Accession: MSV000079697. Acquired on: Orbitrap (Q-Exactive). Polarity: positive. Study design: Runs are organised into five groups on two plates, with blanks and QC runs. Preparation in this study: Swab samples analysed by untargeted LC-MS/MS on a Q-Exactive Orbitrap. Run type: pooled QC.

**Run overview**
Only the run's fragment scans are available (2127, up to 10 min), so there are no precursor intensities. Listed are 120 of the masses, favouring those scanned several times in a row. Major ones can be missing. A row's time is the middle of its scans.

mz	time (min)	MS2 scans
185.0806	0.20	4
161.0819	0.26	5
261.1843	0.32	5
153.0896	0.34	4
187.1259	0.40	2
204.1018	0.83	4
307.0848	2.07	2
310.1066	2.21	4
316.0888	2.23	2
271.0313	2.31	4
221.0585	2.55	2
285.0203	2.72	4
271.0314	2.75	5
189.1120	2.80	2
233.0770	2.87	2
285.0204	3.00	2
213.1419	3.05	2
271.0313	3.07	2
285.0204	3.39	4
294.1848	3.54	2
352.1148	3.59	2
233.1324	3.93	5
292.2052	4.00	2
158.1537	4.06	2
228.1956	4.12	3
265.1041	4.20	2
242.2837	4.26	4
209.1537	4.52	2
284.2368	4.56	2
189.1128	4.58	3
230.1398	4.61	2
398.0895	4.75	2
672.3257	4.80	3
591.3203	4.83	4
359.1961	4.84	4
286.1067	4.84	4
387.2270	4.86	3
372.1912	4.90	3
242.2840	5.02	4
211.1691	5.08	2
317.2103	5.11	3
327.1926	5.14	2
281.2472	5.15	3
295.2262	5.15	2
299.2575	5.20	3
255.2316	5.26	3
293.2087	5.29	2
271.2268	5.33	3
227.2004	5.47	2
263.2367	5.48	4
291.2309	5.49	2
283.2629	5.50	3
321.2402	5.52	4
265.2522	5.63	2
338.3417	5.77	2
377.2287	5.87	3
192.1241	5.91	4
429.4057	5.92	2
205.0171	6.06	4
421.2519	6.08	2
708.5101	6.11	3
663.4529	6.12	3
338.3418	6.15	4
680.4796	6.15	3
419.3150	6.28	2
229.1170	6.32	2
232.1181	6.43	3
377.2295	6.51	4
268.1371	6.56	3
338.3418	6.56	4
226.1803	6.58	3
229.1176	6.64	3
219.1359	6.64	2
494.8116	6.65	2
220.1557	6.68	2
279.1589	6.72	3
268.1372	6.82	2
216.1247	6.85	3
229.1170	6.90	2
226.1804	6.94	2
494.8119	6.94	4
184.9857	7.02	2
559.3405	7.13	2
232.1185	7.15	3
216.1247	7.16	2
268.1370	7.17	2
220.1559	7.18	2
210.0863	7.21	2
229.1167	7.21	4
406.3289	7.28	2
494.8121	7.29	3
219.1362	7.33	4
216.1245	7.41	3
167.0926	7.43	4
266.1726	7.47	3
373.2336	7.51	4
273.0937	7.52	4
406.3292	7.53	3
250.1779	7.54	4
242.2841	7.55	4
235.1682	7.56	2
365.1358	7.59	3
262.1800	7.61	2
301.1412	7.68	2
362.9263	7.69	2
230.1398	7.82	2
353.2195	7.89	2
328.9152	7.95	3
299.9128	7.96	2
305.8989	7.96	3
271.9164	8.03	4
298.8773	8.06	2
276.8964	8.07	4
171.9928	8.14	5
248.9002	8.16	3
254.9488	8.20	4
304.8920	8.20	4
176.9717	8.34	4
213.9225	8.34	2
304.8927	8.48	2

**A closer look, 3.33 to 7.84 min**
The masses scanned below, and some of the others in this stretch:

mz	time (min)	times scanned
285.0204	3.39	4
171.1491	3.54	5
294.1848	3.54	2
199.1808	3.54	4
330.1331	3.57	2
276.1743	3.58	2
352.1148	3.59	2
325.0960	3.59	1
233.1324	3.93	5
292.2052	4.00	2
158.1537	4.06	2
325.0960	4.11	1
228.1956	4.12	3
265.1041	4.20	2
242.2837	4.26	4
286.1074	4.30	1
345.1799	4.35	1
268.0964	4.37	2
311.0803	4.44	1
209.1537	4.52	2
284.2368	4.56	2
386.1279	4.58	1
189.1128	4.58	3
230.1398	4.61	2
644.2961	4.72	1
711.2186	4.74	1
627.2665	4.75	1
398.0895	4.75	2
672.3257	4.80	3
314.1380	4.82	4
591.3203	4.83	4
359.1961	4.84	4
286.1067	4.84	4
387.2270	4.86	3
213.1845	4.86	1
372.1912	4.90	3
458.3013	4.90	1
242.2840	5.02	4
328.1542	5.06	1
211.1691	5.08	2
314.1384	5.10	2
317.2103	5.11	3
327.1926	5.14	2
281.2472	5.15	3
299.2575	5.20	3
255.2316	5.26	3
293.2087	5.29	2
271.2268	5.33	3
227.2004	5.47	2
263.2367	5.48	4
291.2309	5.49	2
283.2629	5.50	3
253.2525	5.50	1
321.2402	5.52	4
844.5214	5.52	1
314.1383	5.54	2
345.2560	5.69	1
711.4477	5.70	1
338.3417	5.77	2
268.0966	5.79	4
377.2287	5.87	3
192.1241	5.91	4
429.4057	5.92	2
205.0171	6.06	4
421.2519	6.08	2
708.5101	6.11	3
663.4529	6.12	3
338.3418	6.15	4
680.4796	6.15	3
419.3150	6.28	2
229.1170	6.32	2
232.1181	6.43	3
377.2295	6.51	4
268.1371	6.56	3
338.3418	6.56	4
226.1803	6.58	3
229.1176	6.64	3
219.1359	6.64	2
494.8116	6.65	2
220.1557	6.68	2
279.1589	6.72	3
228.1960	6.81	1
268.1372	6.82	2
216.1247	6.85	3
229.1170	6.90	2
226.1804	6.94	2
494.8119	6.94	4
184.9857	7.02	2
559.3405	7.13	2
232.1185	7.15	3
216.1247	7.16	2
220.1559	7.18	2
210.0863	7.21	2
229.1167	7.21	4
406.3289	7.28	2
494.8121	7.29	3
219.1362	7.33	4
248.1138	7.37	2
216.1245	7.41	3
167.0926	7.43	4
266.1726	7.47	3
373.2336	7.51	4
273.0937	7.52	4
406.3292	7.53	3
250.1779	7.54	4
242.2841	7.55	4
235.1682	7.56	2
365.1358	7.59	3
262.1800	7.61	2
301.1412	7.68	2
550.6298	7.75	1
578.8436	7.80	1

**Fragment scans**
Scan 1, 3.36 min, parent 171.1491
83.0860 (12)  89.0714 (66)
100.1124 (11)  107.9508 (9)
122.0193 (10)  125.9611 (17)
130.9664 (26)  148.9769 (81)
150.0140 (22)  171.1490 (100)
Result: Composition C9H19N2O+; not identified further. A better scan would help confirm this.

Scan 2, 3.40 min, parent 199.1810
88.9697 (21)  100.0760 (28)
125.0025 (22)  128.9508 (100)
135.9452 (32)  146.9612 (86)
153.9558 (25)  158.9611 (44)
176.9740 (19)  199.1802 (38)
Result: Best ion formula, uncertain: C11H23N2O+. This ion alone may not settle the call. Much of the strong signal is not assigned to this ion.

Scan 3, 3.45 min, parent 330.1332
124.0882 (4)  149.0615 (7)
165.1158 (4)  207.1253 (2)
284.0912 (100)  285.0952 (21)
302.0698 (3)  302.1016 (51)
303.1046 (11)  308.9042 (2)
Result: Composition C18H20NO5+; not identified further.

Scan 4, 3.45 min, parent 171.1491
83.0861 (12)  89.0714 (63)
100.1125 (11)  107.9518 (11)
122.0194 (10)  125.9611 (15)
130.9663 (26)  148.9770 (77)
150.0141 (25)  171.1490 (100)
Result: Composition C9H19N2O+; not identified further. A better scan would help confirm this.

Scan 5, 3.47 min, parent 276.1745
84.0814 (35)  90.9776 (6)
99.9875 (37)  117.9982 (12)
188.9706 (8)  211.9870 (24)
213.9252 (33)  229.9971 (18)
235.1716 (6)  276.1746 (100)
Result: Best ion formula, uncertain: C20H22N+. This ion alone may not settle the call.

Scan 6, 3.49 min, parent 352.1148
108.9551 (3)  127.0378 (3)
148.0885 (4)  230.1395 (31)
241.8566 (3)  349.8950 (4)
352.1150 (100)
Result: Composition C18H19NNaO5+; not identified further. This ion alone may not settle the call.

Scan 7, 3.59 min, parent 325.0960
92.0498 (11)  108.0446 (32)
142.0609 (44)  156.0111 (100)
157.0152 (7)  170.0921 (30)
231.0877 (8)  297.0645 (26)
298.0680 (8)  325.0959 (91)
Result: Likely formula C13H16N4O4S ([M+H]+, ion C13H17N4O4S+). Class: Benzene and substituted derivatives.
Peak assignments: 325.0959 precursor | 231.0877 C11H11N4O2+ | 170.0921 C7H12N3O2+ | 156.0111 C6H6NO2S+ | 142.0609 C5H8N3O2+ | 108.0446 C6H6NO+ | 92.0498 C6H6N+
Candidates for C13H16N4O4S [M+H]+, with the chance of each: CCOc1nc(NS(=O)(=O)c2ccc(N)cc2)cc(OC)n1 (in silico) (9%) | CCOc1cc(NS(=O)(=O)c2ccc(N)cc2)nc(OC)n1 (in silico) (5%) | CCOc1cc(OC)nc(NS(=O)(=O)c2ccc(N)cc2)n1 (in silico) (3%) | not listed (83%)

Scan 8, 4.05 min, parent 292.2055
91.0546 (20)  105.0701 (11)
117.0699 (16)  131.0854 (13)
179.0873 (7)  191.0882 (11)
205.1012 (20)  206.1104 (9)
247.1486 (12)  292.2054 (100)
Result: Likely formula C21H25N ([M+H]+, ion C21H26N+).
Peak assignments: 292.2054 precursor | 247.1486 C19H19+ | 206.1104 C16H14+• | 205.1012 C16H13+ | 131.0854 C10H11+ | 117.0699 C9H9+ | 105.0701 C8H9+ | 91.0546 C7H7+

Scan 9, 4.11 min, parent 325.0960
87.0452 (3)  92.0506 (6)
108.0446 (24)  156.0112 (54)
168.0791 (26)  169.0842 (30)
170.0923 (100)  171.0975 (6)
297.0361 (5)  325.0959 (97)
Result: Likely formula C13H16N4O4S ([M+H]+, ion C13H17N4O4S+). Class: Benzene and substituted derivatives.
Peak assignments: 325.0959 precursor | 170.0923 C7H12N3O2+ | 169.0842 C7H11N3O2+• | 168.0791 C9H12O3+• | 156.0112 C6H6NO2S+ | 108.0446 C6H6NO+ | 92.0506 C6H6N+
Candidates for C13H16N4O4S [M+H]+, with the chance of each: COc1cc(N(C)S(=O)(=O)c2ccc(N)cc2)nc(OC)n1 (24%) | COc1cc(OC)nc(N(C)S(=O)(=O)c2ccc(N)cc2)n1 (6%) | not listed (70%)

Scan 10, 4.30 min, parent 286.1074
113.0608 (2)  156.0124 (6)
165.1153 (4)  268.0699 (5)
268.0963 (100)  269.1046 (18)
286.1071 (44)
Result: Composition C16H16NO4+; not identified further. Class: Coumarins and derivatives.
Peak assignments: 286.1071 precursor | 269.1046 C16H15NO3+• | 268.0963 C16H14NO3+

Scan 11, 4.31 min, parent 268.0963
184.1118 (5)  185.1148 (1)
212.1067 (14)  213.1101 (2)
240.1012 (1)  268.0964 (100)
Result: Composition C16H14NO3+; not identified further. Class: Coumarins and derivatives.
Peak assignments: 268.0964 precursor | 212.1067 C14H14NO+ | 184.1118 C13H14N+

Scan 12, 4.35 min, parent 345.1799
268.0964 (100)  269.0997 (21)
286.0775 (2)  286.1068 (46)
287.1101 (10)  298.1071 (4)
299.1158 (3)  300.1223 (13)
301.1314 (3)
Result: Best ion formula, uncertain: C19H25N2O4+.
Peak assignments: 268.0964 C16H14NO3+
Candidates for C19H21NO4 [M+NH4]+, with the chance of each: CCCOC(=O)c1cccc(N2C(=O)C3C4CCC(C4)C3C2=O)c1 (12%) | CC(C)OC(=O)c1cccc(N2C(=O)C3C4CCC(C4)C3C2=O)c1 (8%) | CC(C)OC(=O)c1cc2cc3c4c(c2oc1=O)CCCN4CCC3 (4%) | not listed (76%)

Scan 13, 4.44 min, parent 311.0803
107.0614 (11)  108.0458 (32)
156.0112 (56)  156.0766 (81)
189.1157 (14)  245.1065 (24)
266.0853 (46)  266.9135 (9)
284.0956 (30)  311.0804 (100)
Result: Tentatively Sulfadimethoxine, COc1cc(NS(=O)(=O)c2ccc(N)cc2)nc(OC)n1 (C12H14N4O4S, [M+H]+). Class: Benzene and substituted derivatives.
Peak assignments: 311.0804 precursor | 156.0766 C6H10N3O2+ | 156.0112 C6H6NO2S+ | 107.0614 C6H7N2+
Candidates for C12H14N4O4S [M+H]+, with the chance of each: Sulfadimethoxine, COc1cc(NS(=O)(=O)c2ccc(N)cc2)nc(OC)n1 (67%) | sulphamoprine, COc1cc(OC)nc(NS(=O)(=O)c2ccc(N)cc2)n1 (19%) | Sulfadoxine, COc1ncnc(NS(=O)(=O)c2ccc(N)cc2)c1OC (7%) | not listed (7%)

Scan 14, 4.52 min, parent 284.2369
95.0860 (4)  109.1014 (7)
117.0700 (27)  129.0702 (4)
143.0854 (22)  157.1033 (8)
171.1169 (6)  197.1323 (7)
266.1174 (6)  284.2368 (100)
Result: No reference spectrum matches. Formula: undetermined. Small ions: 171.1169 C13H15+, 143.0854 C11H11+, 129.0702 C10H9+, 117.0700 C9H9+, 109.1014 C8H13+, 95.0860 C7H11+.

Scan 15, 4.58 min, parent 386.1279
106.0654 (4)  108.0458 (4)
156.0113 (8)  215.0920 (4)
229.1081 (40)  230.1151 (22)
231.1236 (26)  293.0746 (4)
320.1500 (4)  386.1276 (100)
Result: Likely formula C18H19N5O3S ([M+H]+, ion C18H20N5O3S+). Class: Benzene and substituted derivatives.
Peak assignments: 386.1276 precursor | 293.0746 C17H13N2OS+ | 231.1236 C12H15N4O+ | 229.1081 C12H13N4O+ | 156.0113 C6H6NO2S+ | 106.0654 C7H8N+
Candidates for C18H19N5O3S [M+H]+, with the chance of each: Nc1ccc(S(=O)(=O)Nc2nc3ccccc3nc2N2CCOCC2)cc1 (11%) | not listed (89%)

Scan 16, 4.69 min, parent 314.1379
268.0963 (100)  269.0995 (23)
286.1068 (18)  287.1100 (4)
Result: Composition C18H20NO4+; not identified further.

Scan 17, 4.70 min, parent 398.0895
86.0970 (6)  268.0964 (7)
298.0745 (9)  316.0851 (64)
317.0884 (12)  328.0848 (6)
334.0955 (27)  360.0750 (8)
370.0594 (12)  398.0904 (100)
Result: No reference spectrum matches. Formula: undetermined. Mass differences fit C2H4 to 370.0594. Small ions: 86.0970 C5H12N+.

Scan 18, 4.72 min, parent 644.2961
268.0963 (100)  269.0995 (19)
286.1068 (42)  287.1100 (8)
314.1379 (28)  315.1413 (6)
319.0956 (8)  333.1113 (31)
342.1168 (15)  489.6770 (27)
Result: Composition C36H42N3O8+; not identified further. This ion alone may not settle the call.

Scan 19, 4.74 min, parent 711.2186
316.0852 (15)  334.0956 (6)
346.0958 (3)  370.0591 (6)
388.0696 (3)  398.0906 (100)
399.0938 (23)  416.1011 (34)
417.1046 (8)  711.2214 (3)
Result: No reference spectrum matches. Formula candidates: C26H39N4O19+ 0.09.

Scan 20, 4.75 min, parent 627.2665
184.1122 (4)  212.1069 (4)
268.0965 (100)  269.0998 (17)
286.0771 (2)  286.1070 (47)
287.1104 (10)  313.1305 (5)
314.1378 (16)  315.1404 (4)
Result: Composition C36H39N2O8+; not identified further. Class: Coumarins and derivatives.
Peak assignments: 314.1378 C15H22O7+• | 286.1070 C16H16NO4+ | 268.0965 C16H14NO3+ | 212.1069 C14H14NO+

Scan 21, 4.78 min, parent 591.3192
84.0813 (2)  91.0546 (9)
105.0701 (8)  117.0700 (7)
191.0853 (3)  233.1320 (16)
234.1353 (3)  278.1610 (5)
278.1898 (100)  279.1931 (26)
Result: Best ion formula, uncertain: C38H43N2O4+.
Peak assignments: 278.1898 C20H24N+ | 233.1320 C18H17+ | 117.0700 C9H9+ | 105.0701 C8H9+ | 91.0546 C7H7+

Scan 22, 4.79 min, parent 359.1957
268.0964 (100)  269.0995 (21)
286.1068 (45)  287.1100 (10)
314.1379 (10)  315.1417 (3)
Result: Best ion formula, uncertain: C20H27N2O4+. Much of the strong signal is not assigned to this ion.

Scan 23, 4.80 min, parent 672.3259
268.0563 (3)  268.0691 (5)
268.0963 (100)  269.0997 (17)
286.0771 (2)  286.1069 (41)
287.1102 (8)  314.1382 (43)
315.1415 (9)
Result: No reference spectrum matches. Formula candidates: C34H52NNaO9P+ 0.17.

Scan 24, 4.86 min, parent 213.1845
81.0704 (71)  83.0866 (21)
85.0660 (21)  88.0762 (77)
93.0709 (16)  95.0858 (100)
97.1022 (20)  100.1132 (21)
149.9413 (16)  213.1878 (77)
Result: Likely formula C13H24O2 ([M+H]+, ion C13H25O2+).
Peak assignments: 213.1878 precursor | 97.1022 C7H13+ | 95.0858 C7H11+ | 93.0709 C7H9+ | 83.0866 C6H11+ | 81.0704 C6H9+

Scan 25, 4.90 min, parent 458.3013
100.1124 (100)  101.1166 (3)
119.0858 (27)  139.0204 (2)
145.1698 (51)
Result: Best ion formula, uncertain: C26H40N3O4+.
Peak assignments: 145.1698 C8H21N2+ | 119.0858 C9H11+ | 100.1124 C6H14N+

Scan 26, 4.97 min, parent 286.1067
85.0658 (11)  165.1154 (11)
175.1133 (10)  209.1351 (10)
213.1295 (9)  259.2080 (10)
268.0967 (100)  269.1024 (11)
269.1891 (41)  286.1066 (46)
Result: Best ion formula, uncertain: C16H16NO4+. A better scan would help confirm this.
Peak assignments: 286.1066 precursor | 268.0967 C16H14NO3+ | 85.0658 C5H9O+
Candidates for C16H15NO4 [M+H]+, with the chance of each: Coumarin 343, O=C(O)c1cc2cc3c4c(c2oc1=O)CCCN4CCC3 (34%) | not listed (66%)

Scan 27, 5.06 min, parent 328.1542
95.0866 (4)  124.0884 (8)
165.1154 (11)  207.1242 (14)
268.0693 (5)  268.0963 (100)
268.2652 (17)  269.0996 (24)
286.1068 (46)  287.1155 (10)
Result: Likely formula C19H21NO4 ([M+H]+, ion C19H22NO4+).

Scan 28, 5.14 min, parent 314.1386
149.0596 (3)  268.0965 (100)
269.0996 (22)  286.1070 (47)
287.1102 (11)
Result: [M+H]+ of C18H19NO4: Coumarin 314, CCOC(=O)c1cc2cc3c4c(c2oc1=O)CCCN4CCC3. Class: Coumarins and derivatives.
Peak assignments: 286.1070 C16H16NO4+ | 268.0965 C16H14NO3+
Candidates for C18H19NO4 [M+H]+, with the chance of each: Coumarin 314, CCOC(=O)c1cc2cc3c4c(c2oc1=O)CCCN4CCC3 (95%) | not listed (5%)

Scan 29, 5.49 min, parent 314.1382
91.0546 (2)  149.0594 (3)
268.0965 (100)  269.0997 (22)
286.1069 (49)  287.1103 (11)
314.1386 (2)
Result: [M+H]+ of C18H19NO4: Coumarin 314, CCOC(=O)c1cc2cc3c4c(c2oc1=O)CCCN4CCC3. Class: Coumarins and derivatives.
Peak assignments: 314.1386 precursor | 286.1069 C16H16NO4+ | 268.0965 C16H14NO3+
Candidates for C18H19NO4 [M+H]+, with the chance of each: Coumarin 314, CCOC(=O)c1cc2cc3c4c(c2oc1=O)CCCN4CCC3 (95%) | not listed (5%)

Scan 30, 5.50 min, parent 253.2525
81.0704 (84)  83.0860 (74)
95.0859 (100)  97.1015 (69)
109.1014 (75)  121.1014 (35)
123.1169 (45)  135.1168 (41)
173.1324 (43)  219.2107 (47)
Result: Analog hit: FA 16:1 methyl ester | [M+H]+ | delta -15.9949 | -O. Likely C17H32O, observed as [M+H]+. Suggests one oxygen fewer (a deoxy form). The link is tentative.
Peak assignments: 219.2107 C16H27+ | 135.1168 C10H15+ | 123.1169 C9H15+ | 121.1014 C9H13+ | 109.1014 C8H13+ | 97.1015 C7H13+ | 95.0859 C7H11+ | 83.0860 C6H11+ | 81.0704 C6H9+

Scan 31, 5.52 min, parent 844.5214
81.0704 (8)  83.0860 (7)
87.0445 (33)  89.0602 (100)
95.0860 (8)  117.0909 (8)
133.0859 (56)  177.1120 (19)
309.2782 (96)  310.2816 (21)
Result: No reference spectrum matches. Formula: undetermined. Small ions: 133.0859 C6H13O3+, 117.0909 C6H13O2+, 95.0860 C7H11+, 89.0602 C4H9O2+, 87.0445 C4H7O2+, 83.0860 C6H11+, 81.0704 C6H9+.

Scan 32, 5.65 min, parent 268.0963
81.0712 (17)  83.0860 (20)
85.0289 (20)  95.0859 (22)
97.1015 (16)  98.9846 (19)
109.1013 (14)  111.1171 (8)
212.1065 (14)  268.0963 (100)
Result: Best ion formula, uncertain: C16H14NO3+. This spectrum alone may not be enough to confirm it.

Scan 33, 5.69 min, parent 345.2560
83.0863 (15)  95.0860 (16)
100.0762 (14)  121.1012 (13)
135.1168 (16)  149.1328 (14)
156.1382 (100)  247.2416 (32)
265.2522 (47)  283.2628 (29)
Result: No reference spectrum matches. Formula: undetermined. Small ions: 156.1382 C9H18NO+, 149.1328 C11H17+, 135.1168 C10H15+, 121.1012 C9H13+, 100.0762 C5H10NO+, 95.0860 C7H11+, 83.0863 C6H11+.

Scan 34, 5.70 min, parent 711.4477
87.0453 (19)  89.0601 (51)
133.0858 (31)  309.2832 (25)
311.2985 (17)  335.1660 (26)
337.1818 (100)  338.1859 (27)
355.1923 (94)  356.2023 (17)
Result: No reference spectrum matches. Formula: undetermined. Small ions: 133.0858 C6H13O3+, 89.0601 C4H9O2+.

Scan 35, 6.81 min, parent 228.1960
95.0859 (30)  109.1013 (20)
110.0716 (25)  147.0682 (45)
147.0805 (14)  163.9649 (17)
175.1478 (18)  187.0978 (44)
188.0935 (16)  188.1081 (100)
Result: Best ion formula, uncertain: C13H26NO2+. Much of the strong signal is not assigned to this ion.

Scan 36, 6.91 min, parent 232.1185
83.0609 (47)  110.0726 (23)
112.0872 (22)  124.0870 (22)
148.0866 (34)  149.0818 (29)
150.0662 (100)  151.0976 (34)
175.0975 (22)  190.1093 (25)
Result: Composition C11H14N5O+; not identified further. This ion alone may not settle the call.
Peak assignments: 190.1093 C9H12N5+ | 175.0975 C9H11N4+ | 151.0976 C7H11N4+ | 150.0662 C7H8N3O+ | 149.0818 C7H9N4+ | 148.0866 C8H10N3+ | 124.0870 C6H10N3+ | 112.0872 C5H10N3+ | 83.0609 C4H7N2+

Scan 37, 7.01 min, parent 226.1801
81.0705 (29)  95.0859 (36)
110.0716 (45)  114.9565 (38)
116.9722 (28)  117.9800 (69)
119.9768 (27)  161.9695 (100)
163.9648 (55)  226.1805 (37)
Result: Best ion formula, uncertain: C13H24NO2+. This spectrum alone may not be enough to confirm it. Much of the strong signal is not assigned to this ion.

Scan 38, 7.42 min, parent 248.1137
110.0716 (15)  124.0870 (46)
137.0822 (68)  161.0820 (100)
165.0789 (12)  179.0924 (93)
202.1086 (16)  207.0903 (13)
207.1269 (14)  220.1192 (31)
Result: Best ion formula, uncertain: C11H14N5O2+.
Peak assignments: 220.1192 C10H14N5O+ | 202.1086 C10H12N5+ | 179.0924 C8H11N4O+ | 165.0789 C9H11NO2+• | 161.0820 C8H9N4+ | 137.0822 C6H9N4+ | 124.0870 C6H10N3+ | 110.0716 C5H8N3+

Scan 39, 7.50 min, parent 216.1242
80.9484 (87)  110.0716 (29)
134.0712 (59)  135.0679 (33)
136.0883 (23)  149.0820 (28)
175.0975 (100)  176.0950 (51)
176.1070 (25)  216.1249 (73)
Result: Composition C11H14N5+; not identified further. This ion alone may not settle the call.
Peak assignments: 216.1249 precursor | 176.1070 C9H12N4+• | 175.0975 C9H11N4+ | 149.0820 C7H9N4+ | 134.0712 C7H8N3+ | 110.0716 C5H8N3+

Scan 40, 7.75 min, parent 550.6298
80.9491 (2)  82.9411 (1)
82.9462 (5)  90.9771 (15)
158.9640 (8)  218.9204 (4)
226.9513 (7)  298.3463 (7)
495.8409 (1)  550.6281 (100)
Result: Reads as inorganic or metal-containing ion.

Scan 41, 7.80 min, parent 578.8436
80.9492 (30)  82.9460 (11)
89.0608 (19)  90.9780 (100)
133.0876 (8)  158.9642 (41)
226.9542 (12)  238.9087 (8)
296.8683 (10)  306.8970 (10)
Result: Reads as inorganic or metal-containing ion.

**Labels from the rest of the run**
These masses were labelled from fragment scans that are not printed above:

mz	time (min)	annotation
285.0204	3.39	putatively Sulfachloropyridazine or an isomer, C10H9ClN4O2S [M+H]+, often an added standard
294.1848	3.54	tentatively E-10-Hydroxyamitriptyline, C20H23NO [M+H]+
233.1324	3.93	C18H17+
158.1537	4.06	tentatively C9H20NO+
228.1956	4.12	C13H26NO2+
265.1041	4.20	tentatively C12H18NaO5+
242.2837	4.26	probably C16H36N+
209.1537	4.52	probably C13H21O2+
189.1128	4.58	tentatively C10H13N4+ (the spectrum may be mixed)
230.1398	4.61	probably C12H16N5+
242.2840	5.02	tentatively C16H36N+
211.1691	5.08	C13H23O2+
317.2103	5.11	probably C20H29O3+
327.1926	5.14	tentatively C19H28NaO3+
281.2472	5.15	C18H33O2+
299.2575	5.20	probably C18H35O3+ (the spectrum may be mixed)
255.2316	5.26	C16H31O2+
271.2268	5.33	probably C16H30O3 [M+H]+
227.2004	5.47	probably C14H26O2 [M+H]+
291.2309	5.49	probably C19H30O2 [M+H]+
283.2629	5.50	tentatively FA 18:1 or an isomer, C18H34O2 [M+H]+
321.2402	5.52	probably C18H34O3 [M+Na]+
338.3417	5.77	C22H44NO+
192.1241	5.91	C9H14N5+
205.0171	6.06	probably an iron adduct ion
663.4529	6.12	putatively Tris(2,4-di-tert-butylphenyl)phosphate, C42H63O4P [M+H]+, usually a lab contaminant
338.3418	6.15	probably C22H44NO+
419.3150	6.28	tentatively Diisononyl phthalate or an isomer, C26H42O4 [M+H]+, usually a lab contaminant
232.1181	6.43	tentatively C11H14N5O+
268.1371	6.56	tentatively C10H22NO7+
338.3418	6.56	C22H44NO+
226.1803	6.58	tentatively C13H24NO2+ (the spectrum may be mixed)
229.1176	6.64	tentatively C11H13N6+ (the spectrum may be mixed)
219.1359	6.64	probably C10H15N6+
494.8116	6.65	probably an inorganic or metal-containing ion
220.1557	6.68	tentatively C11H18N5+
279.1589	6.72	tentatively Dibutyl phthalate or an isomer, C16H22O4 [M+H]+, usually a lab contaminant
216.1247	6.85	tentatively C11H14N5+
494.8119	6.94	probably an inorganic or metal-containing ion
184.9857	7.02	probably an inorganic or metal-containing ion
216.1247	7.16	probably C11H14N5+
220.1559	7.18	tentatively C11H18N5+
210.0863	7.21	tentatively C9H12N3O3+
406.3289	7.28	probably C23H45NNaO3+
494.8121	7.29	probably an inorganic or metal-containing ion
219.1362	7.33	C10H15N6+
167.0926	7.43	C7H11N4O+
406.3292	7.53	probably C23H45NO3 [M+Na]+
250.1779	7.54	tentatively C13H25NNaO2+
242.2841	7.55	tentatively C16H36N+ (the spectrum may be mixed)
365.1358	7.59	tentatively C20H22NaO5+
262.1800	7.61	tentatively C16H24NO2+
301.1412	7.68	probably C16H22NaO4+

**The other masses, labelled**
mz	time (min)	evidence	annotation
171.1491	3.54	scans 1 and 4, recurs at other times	probably C9H19N2O+ (perhaps background, or a peak's tail)
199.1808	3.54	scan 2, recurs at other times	tentatively C11H23N2O+ (the spectrum may be mixed) (perhaps background, or a peak's tail)
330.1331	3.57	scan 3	probably C18H20NO5+
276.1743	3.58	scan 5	tentatively C20H22N+
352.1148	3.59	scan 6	probably C18H19NNaO5+
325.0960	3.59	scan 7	probably C13H16N4O4S [M+H]+
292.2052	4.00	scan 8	probably C21H25N [M+H]+
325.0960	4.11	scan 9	probably C13H16N4O4S [M+H]+
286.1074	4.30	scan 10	C16H16NO4+
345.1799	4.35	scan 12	tentatively C19H25N2O4+
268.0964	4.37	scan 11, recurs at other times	C16H14NO3+ (perhaps background, or a peak's tail)
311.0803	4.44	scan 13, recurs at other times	tentatively Sulfadimethoxine, C12H14N4O4S [M+H]+, often an added standard (perhaps background, or a peak's tail)
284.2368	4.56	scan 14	unassigned
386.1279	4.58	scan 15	probably C18H19N5O3S [M+H]+
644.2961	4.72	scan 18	probably C36H42N3O8+
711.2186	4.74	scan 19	unassigned
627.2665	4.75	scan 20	C36H39N2O8+
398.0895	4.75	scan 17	unassigned
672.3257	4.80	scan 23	unassigned
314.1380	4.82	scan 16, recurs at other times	probably C18H20NO4+ (perhaps background, or a peak's tail)
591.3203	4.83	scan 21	tentatively C38H43N2O4+
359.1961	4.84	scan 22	tentatively C20H27N2O4+ (the spectrum may be mixed)
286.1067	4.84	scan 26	tentatively C16H16NO4+
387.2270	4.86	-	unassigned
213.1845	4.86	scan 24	probably C13H24O2 [M+H]+
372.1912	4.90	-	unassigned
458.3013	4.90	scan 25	tentatively C26H40N3O4+
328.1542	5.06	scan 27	probably C19H21NO4 [M+H]+
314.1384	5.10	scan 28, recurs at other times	Coumarin 314, C18H19NO4 [M+H]+, usually a lab contaminant (perhaps background, or a peak's tail)
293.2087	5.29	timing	probably [M+Na]+ of the molecule that gives 271.2268 (C16H30O3)
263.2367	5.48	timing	probably [M+H-2H2O]+ of the molecule that gives 321.2402 (C18H34O3)
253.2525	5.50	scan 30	probably C17H32O [M+H]+
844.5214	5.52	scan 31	unassigned
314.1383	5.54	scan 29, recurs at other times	Coumarin 314, C18H19NO4 [M+H]+, usually a lab contaminant (perhaps background, or a peak's tail)
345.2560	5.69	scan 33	unassigned
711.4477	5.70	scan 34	unassigned
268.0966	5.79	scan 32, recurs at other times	tentatively C16H14NO3+ (perhaps background, or a peak's tail)
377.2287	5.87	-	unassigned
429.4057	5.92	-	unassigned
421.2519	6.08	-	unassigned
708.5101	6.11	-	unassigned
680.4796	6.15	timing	probably [M+NH4]+ of the molecule that gives 663.4529 (putatively Tris(2,4-di-tert-butylphenyl)phosphate), usually a lab contaminant
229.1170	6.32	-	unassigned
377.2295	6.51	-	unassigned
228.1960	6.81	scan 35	tentatively C13H26NO2+ (the spectrum may be mixed)
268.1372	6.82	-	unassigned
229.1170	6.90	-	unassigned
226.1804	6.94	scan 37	tentatively C13H24NO2+ (the spectrum may be mixed)
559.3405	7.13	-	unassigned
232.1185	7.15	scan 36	probably C11H14N5O+
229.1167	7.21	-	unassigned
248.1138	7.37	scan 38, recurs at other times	tentatively C11H14N5O2+ (perhaps background, or a peak's tail)
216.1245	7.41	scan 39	probably C11H14N5+
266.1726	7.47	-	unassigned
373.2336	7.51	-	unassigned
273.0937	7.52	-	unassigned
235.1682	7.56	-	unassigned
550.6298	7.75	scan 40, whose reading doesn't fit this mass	unassigned
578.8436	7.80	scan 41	probably an inorganic or metal-containing ion

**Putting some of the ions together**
- At 5.33 min, 2 masses probably come from one molecule, C16H30O3: 271.2268 [M+H]+ and 293.2087 [M+Na]+.
- At 5.52 min, 2 masses probably come from one molecule, C18H34O3: 321.2402 [M+Na]+ and 263.2367 [M+H-2H2O]+.
- At 6.12 min, 2 masses probably come from one molecule, putatively Tris(2,4-di-tert-butylphenyl)phosphate (C42H63O4P), usually a lab contaminant: 663.4529 [M+H]+ and 680.4796 [M+NH4]+.